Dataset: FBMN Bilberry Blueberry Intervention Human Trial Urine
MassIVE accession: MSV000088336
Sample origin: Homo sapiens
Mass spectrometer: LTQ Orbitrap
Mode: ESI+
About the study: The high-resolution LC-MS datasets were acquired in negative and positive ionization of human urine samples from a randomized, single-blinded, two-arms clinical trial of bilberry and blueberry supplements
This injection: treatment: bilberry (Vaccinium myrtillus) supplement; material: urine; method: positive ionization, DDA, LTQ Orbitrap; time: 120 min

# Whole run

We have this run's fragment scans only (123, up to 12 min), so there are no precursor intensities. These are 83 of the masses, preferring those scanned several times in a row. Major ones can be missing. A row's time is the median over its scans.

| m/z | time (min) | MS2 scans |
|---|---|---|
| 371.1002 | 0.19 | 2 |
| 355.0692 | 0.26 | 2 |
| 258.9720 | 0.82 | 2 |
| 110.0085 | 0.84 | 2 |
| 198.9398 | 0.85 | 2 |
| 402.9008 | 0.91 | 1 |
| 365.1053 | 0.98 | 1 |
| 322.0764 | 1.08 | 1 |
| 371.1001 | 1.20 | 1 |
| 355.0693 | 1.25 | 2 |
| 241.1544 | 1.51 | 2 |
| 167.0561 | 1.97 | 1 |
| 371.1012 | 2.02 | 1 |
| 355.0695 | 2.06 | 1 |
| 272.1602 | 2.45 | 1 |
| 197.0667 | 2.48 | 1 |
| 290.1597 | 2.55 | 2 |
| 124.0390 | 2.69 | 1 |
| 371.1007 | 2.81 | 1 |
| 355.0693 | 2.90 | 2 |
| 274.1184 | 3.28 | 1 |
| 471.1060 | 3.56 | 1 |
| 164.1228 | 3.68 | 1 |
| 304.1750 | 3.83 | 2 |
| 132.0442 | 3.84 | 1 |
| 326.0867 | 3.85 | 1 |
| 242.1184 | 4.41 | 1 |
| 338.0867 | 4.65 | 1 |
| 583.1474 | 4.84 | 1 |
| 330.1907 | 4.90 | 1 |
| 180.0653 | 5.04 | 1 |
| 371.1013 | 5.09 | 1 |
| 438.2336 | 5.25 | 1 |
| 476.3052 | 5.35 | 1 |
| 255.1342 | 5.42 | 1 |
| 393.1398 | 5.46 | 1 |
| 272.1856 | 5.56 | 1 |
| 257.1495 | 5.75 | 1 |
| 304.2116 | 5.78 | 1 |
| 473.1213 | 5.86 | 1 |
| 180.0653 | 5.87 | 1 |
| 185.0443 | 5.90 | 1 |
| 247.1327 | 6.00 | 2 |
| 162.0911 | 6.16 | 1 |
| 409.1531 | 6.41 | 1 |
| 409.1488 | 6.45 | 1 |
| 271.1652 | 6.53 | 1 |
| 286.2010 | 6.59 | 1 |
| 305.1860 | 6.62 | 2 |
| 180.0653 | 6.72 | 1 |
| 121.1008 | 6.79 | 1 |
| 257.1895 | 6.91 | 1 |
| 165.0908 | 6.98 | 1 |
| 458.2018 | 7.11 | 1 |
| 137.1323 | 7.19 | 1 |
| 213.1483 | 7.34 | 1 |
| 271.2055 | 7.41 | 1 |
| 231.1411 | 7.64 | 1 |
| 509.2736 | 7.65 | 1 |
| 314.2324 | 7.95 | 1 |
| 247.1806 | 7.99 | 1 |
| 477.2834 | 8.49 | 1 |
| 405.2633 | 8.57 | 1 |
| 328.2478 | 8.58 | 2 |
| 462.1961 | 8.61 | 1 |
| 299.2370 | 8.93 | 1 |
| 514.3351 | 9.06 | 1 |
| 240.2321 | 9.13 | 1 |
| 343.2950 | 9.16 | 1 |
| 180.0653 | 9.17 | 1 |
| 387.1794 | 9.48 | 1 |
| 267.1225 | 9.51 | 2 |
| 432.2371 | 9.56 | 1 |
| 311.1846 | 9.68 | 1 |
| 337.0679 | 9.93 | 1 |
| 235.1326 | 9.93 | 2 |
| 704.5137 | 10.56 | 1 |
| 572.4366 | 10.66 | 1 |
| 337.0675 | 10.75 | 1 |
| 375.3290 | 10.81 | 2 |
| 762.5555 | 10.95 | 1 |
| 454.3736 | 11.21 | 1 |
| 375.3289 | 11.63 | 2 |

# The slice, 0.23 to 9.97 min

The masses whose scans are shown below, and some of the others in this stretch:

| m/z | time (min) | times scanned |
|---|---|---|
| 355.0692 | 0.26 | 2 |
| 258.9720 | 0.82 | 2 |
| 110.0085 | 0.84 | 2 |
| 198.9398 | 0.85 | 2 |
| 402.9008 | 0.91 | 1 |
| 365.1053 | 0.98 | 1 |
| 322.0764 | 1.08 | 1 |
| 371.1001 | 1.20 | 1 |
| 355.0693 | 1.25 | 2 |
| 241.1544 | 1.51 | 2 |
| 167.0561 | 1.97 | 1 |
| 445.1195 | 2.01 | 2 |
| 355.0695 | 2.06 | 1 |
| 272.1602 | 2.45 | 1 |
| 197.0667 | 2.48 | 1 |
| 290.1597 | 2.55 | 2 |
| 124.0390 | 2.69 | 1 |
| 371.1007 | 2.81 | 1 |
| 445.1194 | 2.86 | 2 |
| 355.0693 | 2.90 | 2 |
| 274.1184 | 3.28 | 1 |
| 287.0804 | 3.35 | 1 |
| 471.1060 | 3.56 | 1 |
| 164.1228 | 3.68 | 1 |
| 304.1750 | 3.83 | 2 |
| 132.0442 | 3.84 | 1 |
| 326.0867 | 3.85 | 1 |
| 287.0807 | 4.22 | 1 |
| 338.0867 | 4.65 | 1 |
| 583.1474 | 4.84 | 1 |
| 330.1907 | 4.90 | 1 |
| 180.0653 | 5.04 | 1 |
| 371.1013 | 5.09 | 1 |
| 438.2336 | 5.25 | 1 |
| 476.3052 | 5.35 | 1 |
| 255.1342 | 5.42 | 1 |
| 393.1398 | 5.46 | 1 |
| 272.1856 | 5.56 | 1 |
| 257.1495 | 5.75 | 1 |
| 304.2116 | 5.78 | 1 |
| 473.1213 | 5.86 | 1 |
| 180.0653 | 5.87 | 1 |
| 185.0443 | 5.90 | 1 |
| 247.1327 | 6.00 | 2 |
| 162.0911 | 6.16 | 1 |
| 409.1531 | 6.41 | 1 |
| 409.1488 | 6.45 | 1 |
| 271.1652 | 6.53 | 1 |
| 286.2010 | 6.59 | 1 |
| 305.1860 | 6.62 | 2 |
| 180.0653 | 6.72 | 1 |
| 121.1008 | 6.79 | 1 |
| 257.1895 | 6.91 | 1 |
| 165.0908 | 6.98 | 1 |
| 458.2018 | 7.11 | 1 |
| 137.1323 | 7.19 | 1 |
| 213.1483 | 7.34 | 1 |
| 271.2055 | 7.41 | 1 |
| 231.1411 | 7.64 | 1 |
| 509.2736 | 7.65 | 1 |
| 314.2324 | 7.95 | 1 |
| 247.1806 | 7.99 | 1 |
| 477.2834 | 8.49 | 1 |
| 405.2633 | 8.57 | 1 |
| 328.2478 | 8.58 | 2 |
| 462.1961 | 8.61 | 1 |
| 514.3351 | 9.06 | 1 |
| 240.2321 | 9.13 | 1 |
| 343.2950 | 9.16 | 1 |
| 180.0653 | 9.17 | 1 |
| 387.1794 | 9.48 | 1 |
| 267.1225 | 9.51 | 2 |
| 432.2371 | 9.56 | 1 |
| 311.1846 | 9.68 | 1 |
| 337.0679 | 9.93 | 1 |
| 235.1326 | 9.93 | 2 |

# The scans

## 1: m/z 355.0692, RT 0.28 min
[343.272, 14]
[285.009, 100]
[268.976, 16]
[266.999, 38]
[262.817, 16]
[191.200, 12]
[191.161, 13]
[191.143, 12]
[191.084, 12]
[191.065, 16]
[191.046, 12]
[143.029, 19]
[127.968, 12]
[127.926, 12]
Reads as siloxane background ion. A better scan would help confirm this. (p = 0.93)

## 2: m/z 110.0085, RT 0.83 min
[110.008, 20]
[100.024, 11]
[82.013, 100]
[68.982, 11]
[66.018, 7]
Reads as magnesium adduct ion (MgC3H4NO2+). (p = 0.71)

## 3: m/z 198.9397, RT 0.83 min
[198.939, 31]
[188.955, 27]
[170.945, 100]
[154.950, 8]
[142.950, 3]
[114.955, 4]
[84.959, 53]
Reads as inorganic or metal-containing ion. (p = 0.80)

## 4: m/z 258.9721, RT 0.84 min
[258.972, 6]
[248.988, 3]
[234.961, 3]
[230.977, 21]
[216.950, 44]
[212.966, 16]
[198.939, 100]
Reads as inorganic or metal-containing ion. (p = 0.80)

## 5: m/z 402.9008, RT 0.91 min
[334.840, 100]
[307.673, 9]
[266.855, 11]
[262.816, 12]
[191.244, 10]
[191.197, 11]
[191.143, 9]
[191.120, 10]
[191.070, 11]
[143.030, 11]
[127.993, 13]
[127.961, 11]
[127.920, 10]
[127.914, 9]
Reads as inorganic or metal-containing ion. A better scan would help confirm this. (p = 0.78)

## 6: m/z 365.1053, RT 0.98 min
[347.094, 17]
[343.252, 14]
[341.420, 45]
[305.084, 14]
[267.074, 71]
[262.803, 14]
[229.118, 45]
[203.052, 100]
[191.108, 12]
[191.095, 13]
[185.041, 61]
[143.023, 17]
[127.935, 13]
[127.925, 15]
Ion formula probably C12H22NaO11+.

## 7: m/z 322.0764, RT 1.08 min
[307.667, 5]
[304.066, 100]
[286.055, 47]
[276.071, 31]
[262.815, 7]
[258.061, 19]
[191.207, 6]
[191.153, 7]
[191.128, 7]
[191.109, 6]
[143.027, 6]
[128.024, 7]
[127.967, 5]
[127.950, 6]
Ion formula probably C11H16NO10+. This ion alone may not settle the call. (p = 0.80).
Fragment ions:
  304.066 C11H14NO9+ loss of H2O
  286.055 C11H12NO8+ loss of 2 H2O
  276.071 C10H14NO8+ loss of CH2O2
  258.061 C10H12NO7+ loss of CH2O2 + H2O

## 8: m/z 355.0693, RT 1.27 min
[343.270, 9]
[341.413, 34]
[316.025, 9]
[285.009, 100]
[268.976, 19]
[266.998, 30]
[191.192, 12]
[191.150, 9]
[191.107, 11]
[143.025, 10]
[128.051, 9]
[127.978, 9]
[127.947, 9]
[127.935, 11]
Reads as siloxane background ion. A better scan would help confirm this. (p = 0.93)

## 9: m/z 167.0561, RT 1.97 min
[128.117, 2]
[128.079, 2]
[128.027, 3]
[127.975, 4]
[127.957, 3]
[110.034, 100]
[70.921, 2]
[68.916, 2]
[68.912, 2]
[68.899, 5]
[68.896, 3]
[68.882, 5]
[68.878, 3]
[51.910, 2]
Ion C6H7N4O2+, likely [M+H]+ of C6H6N4O2; structure open. A better scan would help confirm this. (p = 0.91).
Fragment ions:
  110.034 C4H4N3O+ loss of C2H3NO
Candidates for C6H6N4O2 [M+H]+, with the chance of each:
  1-Methylxanthine, Cn1c(=O)[nH]c2nc[nH]c2c1=O 31%
  5-hydroxy-4,7-dihydro-1H-imidazo[4,5-e][1,4]diazepin-8-one, O=C1NC=C(O)Nc2nc[nH]c21 11%
  2,4-dihydro-1H-pyrimido[2,1-c][1,2,4]triazine-3,6-dione, O=C1Cn2c(nccc2=O)NN1 10%
  something else 48%

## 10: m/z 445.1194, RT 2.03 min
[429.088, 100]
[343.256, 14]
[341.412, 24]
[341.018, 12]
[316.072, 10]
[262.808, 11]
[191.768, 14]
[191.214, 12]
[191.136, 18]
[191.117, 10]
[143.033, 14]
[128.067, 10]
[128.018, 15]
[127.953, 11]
Reads as siloxane background ion. A better scan would help confirm this. (p = 0.93)

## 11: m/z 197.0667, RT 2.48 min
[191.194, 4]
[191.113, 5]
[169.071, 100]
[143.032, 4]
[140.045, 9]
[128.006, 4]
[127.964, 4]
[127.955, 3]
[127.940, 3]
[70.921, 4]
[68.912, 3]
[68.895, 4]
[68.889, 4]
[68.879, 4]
Tentatively 1,3-dimethyluric acid, Cn1c(=O)c2[nH]c(=O)[nH]c2n(C)c1=O (C7H8N4O3, [M+H]+). (p = 0.56).
Fragment ions:
  169.071 C6H9N4O2+ loss of CO
  140.045 C5H6N3O2+ loss of C2H3NO
Candidates for C7H8N4O3 [M+H]+, with the chance of each:
  1,3-dimethyluric acid, Cn1c(=O)c2[nH]c(=O)[nH]c2n(C)c1=O 56%
  1,9-dimethyluric acid, Cn1c(=O)[nH]c2c([nH]c(=O)n2C)c1=O 8%
  6,8-dihydroxy-3,7-dimethylpurin-2-one, Cn1c(=O)[nH]c(=O)c2c1[nH]c(=O)n2C 6%
  something else 30%

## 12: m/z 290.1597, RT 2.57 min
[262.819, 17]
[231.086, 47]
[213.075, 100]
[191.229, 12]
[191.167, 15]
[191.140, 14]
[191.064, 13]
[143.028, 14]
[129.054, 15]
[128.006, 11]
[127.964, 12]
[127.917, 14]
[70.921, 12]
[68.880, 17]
Ion formula C13H24NO6+; adduct and structure open. Much of the strong signal is not assigned to this ion.

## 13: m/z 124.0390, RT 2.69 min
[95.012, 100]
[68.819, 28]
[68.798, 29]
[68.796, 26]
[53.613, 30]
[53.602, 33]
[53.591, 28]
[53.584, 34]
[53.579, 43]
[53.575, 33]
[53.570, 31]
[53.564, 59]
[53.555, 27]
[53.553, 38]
Ion formula C6H6NO2+; adduct and structure open. Much of the strong signal is not assigned to this ion.

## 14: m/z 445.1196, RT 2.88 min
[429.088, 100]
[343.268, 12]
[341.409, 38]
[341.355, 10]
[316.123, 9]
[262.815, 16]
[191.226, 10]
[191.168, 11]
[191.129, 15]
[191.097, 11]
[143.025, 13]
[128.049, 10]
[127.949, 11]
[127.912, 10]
Reads as siloxane background ion. A better scan would help confirm this. (p = 0.93)

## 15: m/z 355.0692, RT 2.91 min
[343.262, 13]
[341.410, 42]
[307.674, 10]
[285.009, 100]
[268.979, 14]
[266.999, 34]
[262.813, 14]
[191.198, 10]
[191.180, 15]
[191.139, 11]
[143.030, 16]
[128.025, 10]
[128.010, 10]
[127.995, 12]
Reads as siloxane background ion. A better scan would help confirm this. (p = 0.93)

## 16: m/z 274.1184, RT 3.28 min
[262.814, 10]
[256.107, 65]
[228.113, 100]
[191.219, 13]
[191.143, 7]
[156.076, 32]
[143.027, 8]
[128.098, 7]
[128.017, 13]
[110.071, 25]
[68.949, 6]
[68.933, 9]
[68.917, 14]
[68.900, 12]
Ion C14H16N3O3+, likely [M+H]+ of C14H15N3O3; structure open. A better scan would help confirm this. (p = 0.76).
Fragment ions:
  256.107 C14H14N3O2+ loss of H2O
  228.113 C13H14N3O+ loss of CH2O2
  156.076 C6H10N3O2+ loss of C8H6O
  110.071 C5H8N3+ loss of C9H8O3

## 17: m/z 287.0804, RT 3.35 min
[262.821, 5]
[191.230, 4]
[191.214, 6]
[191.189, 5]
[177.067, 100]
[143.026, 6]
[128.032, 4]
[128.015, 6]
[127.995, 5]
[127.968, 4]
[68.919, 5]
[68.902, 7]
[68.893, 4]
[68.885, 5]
Ion C9H21O6P2+, likely [M+H]+ of C9H20O6P2; structure open. (p = 0.74).
Fragment ions:
  177.067 C7H14O3P+ loss of C2H7O3P
Candidates for C9H20O6P2 [M+H]+, with the chance of each:
  CCC1(COP(C)(=O)OC)COP(C)(=O)OC1 38%
  something else 62%

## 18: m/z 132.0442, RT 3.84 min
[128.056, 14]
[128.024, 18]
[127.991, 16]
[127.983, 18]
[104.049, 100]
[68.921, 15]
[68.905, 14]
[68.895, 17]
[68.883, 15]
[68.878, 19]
Ion C8H6NO+, likely [M+H]+ of C8H5NO; structure open. Much of the strong signal is not assigned to this ion.

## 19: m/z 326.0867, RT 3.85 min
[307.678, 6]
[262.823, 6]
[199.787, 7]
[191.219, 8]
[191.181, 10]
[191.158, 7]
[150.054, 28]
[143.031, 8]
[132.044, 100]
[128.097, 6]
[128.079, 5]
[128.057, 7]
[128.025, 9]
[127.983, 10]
Ion formula probably C14H16NO8+. (p = 0.85).
Fragment ions:
  150.054 C8H8NO2+ loss of C6H8O6
  132.044 C8H6NO+ loss of C6H10O7

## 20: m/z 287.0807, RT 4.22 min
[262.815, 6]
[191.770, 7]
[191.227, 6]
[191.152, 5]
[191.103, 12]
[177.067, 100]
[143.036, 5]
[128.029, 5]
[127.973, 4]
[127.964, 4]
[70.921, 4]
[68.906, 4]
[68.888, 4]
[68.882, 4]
Tentatively CCC1(COP(C)(=O)OC)COP(C)(=O)OC1 (C9H20O6P2, [M+H]+). (p = 0.51).
Fragment ions:
  177.067 C7H14O3P+ loss of C2H7O3P
Candidates for C9H20O6P2 [M+H]+, with the chance of each:
  CCC1(COP(C)(=O)OC)COP(C)(=O)OC1 51%
  something else 49%

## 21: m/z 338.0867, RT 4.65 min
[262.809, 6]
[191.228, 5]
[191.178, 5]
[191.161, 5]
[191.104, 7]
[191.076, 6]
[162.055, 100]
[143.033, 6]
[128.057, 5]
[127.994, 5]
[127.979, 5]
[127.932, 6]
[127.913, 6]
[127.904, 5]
Ion formula probably C15H16NO8+. (p = 0.74).
Fragment ions:
  162.055 C9H8NO2+ loss of C6H8O6

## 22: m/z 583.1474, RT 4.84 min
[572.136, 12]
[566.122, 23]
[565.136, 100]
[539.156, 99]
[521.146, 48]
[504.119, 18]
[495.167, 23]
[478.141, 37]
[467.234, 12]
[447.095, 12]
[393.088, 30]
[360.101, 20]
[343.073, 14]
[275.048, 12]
Ranked ion formulas (unconfirmed): C30H28KN2O8+, score 0.78; C29H28ClN2O9+, score 0.16. If right, neutral C30H28N2O8, [M+K]+. If C30H28KN2O8+: fragment formulas: 566.122 C30H25KNO8+, 565.136 C30H26KN2O7+, 539.156 C29H28KN2O6+, 521.146 C29H26KN2O5+, 504.119 C29H23KNO5+, 495.167 C28H28KN2O4+, 478.141 C28H25KNO4+, 447.095 C22H20KN2O6+, 393.088 C24H18KO3+, 360.101 C25H14NO2+, 343.073 C20H16KO3+. Losses from the precursor: H2O to 565.136, CO2 to 539.156.

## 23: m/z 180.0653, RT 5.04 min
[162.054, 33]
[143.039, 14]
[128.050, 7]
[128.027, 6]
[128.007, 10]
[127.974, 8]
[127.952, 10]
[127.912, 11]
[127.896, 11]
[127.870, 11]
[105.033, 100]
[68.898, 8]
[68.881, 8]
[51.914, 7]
Ion C9H10NO3+, likely [M+H]+ of C9H9NO3; structure open. A better scan would help confirm this. (p = 0.90).
Fragment ions:
  162.054 C9H8NO2+ loss of H2O
  105.033 C7H5O+ loss of C2H5NO2
Candidates for C9H9NO3 [M+H]+, with the chance of each:
  Hippuric acid, O=C(O)CNC(=O)c1ccccc1 39%
  something else 61%

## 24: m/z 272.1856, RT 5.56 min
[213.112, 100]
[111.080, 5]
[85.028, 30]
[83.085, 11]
Ion formula C14H26NO4+; adduct and structure open. (p = 1.00).
Fragment ions:
  213.112 C11H17O4+ loss of C3H9N
  111.080 C7H11O+ loss of C7H15NO3
  85.028 C4H5O2+ loss of C10H21NO2
  83.085 C6H11+ loss of C8H15NO4

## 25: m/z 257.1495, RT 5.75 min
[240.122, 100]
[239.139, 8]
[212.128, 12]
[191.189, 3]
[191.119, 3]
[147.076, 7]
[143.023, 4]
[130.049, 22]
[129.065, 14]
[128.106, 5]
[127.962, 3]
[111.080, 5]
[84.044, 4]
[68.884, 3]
Ion C12H21N2O4+, likely [M+H]+ of C12H20N2O4; structure open. (p = 0.92). Class: Carboxylic acids and derivatives.
Fragment ions:
  240.122 C12H18NO4+ loss of NH3
  239.139 C12H19N2O3+ loss of H2O
  212.128 C11H18NO3+ loss of CH3NO
  147.076 C5H11N2O3+ loss of C7H10O
  130.049 C5H8NO3+ loss of C7H13NO
  129.065 C5H9N2O2+ loss of C7H12O2
  128.106 C7H14NO+ loss of C5H7NO3
  111.080 C7H11O+ loss of C5H10N2O3
  84.044 C4H6NO+ loss of C8H15NO3

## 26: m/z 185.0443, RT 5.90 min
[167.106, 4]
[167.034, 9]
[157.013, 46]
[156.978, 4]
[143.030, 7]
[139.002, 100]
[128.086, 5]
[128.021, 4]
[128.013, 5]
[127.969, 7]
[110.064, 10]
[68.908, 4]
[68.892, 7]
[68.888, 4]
Ion C8H9O5+, likely [M+H]+ of C8H8O5; structure open. (p = 0.84).
Fragment ions:
  167.034 C8H7O4+ loss of H2O
  157.013 C6H5O5+ loss of C2H4

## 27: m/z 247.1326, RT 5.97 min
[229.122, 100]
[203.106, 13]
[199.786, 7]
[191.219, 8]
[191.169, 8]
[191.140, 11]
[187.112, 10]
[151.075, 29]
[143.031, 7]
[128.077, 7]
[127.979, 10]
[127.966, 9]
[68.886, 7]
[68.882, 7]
Ion formula C15H19O3+; adduct and structure open. (p = 1.00).
Fragment ions:
  229.122 C15H17O2+ loss of H2O
  203.106 C13H15O2+ loss of C2H4O
  187.112 C13H15O+ loss of C2H4O2
  151.075 C9H11O2+ loss of C6H8O

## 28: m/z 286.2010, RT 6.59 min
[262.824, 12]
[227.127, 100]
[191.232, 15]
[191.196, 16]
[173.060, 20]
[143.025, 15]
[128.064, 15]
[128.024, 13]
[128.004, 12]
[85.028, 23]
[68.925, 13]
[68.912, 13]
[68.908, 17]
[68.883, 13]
Ion formula C15H28NO4+; adduct and structure open. Much of the strong signal is not assigned to this ion.

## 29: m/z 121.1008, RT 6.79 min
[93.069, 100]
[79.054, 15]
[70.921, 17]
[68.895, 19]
Ion formula C9H13+; adduct and structure open. (p = 1.00).
Fragment ions:
  93.069 C7H9+ loss of C2H4
  79.054 C6H7+ loss of C3H6
Candidates for C9H14O [M+H-H2O]+, with the chance of each:
  5-prop-1-en-2-ylcyclohex-2-en-1-ol, C=C(C)C1CC=CC(O)C1 6%
  2-methylocta-3,5,7-trien-2-ol, C=CC=CC=CC(C)(C)O 5%
  something else 89%

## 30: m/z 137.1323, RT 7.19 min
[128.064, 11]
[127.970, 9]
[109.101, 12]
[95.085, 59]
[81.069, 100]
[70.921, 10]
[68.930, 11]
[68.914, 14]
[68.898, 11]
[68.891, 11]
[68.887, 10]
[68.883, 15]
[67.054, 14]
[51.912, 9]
Ion formula C10H17+; adduct and structure open. (p = 1.00).
Fragment ions:
  109.101 C8H13+ loss of C2H4
  95.085 C7H11+ loss of C3H6
  81.069 C6H9+ loss of C4H8
  67.054 C5H7+ loss of C5H10

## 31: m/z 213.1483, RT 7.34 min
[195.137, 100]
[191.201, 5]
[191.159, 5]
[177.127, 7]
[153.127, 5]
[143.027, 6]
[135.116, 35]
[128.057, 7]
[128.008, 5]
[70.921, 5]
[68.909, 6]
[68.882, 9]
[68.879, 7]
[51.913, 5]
Ion C12H21O3+, likely [M+H]+ of C12H20O3; structure open. (p = 0.90).
Fragment ions:
  195.137 C12H19O2+ loss of H2O
  177.127 C12H17O+ loss of 2 H2O
  153.127 C10H17O+ loss of C2H4O2
  135.116 C10H15+ loss of C2H6O3

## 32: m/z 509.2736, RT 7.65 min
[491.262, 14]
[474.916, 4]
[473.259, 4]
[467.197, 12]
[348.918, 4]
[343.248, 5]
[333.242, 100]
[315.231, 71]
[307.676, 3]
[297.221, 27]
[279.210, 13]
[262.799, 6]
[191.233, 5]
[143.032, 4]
Ion formula C27H41O9+; adduct and structure open. (p = 0.99).
Fragment ions:
  491.262 C27H39O8+ loss of H2O
  343.248 C19H35O5+ loss of C8H6O4
  333.242 C21H33O3+ loss of C6H8O6
  315.231 C21H31O2+ loss of C6H10O7
  297.221 C21H29O+
  279.210 C21H27+

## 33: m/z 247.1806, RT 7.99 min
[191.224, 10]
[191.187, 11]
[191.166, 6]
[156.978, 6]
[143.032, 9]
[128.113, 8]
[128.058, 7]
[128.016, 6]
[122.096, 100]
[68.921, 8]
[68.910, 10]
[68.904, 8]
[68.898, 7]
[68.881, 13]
Ion formula probably C15H23N2O+. (p = 0.67).
Fragment ions:
  122.096 C8H12N+ loss of C7H11NO

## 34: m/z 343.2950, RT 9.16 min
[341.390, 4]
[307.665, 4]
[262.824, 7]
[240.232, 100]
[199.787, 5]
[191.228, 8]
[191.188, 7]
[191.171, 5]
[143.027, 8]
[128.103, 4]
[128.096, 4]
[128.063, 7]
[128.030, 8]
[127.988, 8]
Ion formula C19H39N2O3+; adduct and structure open. (p = 0.91).
Fragment ions:
  240.232 C15H30NO+ loss of C4H9NO2

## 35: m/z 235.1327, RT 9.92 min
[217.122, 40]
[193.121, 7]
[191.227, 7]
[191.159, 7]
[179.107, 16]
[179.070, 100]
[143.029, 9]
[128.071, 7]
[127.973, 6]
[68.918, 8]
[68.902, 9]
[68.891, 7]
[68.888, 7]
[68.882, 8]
Ion formula C14H19O3+; adduct and structure open. (p = 0.99).
Fragment ions:
  217.122 C14H17O2+ loss of H2O
  193.121 C12H17O2+ loss of C2H2O
  179.107 C11H15O2+ loss of C3H4O
  179.070 C10H11O3+ loss of C4H8

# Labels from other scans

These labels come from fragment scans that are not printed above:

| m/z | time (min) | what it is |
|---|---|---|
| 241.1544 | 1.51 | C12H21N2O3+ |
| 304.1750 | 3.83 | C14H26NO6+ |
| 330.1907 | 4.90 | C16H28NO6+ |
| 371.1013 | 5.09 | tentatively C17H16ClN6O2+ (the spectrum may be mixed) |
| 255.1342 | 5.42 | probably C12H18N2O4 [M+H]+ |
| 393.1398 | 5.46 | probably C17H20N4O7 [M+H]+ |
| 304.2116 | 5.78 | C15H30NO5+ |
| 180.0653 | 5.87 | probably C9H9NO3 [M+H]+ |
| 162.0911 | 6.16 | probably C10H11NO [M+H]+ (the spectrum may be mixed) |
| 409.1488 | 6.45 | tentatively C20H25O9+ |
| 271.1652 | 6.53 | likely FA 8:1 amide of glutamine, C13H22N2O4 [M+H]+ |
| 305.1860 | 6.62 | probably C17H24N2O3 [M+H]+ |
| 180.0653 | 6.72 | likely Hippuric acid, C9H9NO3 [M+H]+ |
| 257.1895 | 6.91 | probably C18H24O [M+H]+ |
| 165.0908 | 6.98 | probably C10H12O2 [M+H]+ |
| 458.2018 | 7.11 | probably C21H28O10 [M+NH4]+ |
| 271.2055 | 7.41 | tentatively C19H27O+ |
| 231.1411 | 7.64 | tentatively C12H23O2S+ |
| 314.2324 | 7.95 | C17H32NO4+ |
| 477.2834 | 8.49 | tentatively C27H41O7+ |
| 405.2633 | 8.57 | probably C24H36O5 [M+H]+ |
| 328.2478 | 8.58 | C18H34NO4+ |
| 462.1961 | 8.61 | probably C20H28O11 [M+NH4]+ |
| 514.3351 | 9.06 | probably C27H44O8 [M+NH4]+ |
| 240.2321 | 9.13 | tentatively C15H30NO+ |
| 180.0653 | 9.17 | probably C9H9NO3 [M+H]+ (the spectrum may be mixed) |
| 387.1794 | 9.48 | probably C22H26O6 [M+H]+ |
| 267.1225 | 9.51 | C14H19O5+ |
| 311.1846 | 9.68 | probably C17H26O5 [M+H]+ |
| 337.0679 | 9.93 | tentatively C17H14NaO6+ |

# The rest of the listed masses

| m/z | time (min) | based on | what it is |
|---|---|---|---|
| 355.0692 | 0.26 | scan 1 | probably a siloxane background ion |
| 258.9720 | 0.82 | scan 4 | probably an inorganic or metal-containing ion |
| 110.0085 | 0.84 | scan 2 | probably a magnesium adduct ion |
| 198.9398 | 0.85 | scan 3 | probably an inorganic or metal-containing ion |
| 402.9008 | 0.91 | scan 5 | probably an inorganic or metal-containing ion |
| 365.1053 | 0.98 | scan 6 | tentatively C12H22NaO11+ |
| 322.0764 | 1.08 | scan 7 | tentatively C11H16NO10+ |
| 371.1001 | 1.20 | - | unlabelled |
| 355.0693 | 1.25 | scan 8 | probably a siloxane background ion |
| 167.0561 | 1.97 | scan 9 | probably C6H6N4O2 [M+H]+ |
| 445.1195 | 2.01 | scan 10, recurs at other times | probably a siloxane background ion (perhaps background, or a peak's tail) |
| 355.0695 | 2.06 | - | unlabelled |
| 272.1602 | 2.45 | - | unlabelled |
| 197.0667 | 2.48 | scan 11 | tentatively 1,3-dimethyluric acid, C7H8N4O3 [M+H]+ |
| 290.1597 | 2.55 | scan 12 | probably C13H24NO6+ (the spectrum may be mixed) |
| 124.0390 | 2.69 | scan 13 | probably C6H6NO2+ (the spectrum may be mixed) |
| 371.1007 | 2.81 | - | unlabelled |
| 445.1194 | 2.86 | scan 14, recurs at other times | probably a siloxane background ion (perhaps background, or a peak's tail) |
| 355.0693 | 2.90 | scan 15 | probably a siloxane background ion |
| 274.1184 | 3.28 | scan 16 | probably C14H15N3O3 [M+H]+ |
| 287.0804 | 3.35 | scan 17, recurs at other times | probably C9H20O6P2 [M+H]+ (perhaps background, or a peak's tail) |
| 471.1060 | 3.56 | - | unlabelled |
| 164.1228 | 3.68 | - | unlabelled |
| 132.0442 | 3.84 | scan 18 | probably C8H5NO [M+H]+ (the spectrum may be mixed) |
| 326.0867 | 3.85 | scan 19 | tentatively C14H16NO8+ |
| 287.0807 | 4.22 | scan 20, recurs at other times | tentatively CCC1(COP(C)(=O)OC)COP(C)(=O)OC1, C9H20O6P2 [M+H]+, usually a lab contaminant (perhaps background, or a peak's tail) |
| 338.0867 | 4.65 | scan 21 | tentatively C15H16NO8+ |
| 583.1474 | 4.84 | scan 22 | unlabelled |
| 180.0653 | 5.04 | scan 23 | probably C9H9NO3 [M+H]+ |
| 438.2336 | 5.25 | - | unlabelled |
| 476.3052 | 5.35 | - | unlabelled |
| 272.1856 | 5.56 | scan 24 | C14H26NO4+ |
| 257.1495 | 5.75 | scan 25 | probably C12H20N2O4 [M+H]+ |
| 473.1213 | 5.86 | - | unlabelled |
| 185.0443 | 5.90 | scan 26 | probably C8H8O5 [M+H]+ |
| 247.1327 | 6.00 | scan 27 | C15H19O3+ |
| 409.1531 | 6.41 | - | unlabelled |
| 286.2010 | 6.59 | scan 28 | probably C15H28NO4+ (the spectrum may be mixed) |
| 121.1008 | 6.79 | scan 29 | C9H13+ |
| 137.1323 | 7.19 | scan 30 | C10H17+ |
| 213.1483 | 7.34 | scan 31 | probably C12H20O3 [M+H]+ |
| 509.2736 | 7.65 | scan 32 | C27H41O9+ |
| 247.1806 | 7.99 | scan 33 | tentatively C15H23N2O+ |
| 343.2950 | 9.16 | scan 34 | C19H39N2O3+ |
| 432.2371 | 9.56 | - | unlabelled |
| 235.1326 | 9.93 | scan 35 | C14H19O3+ |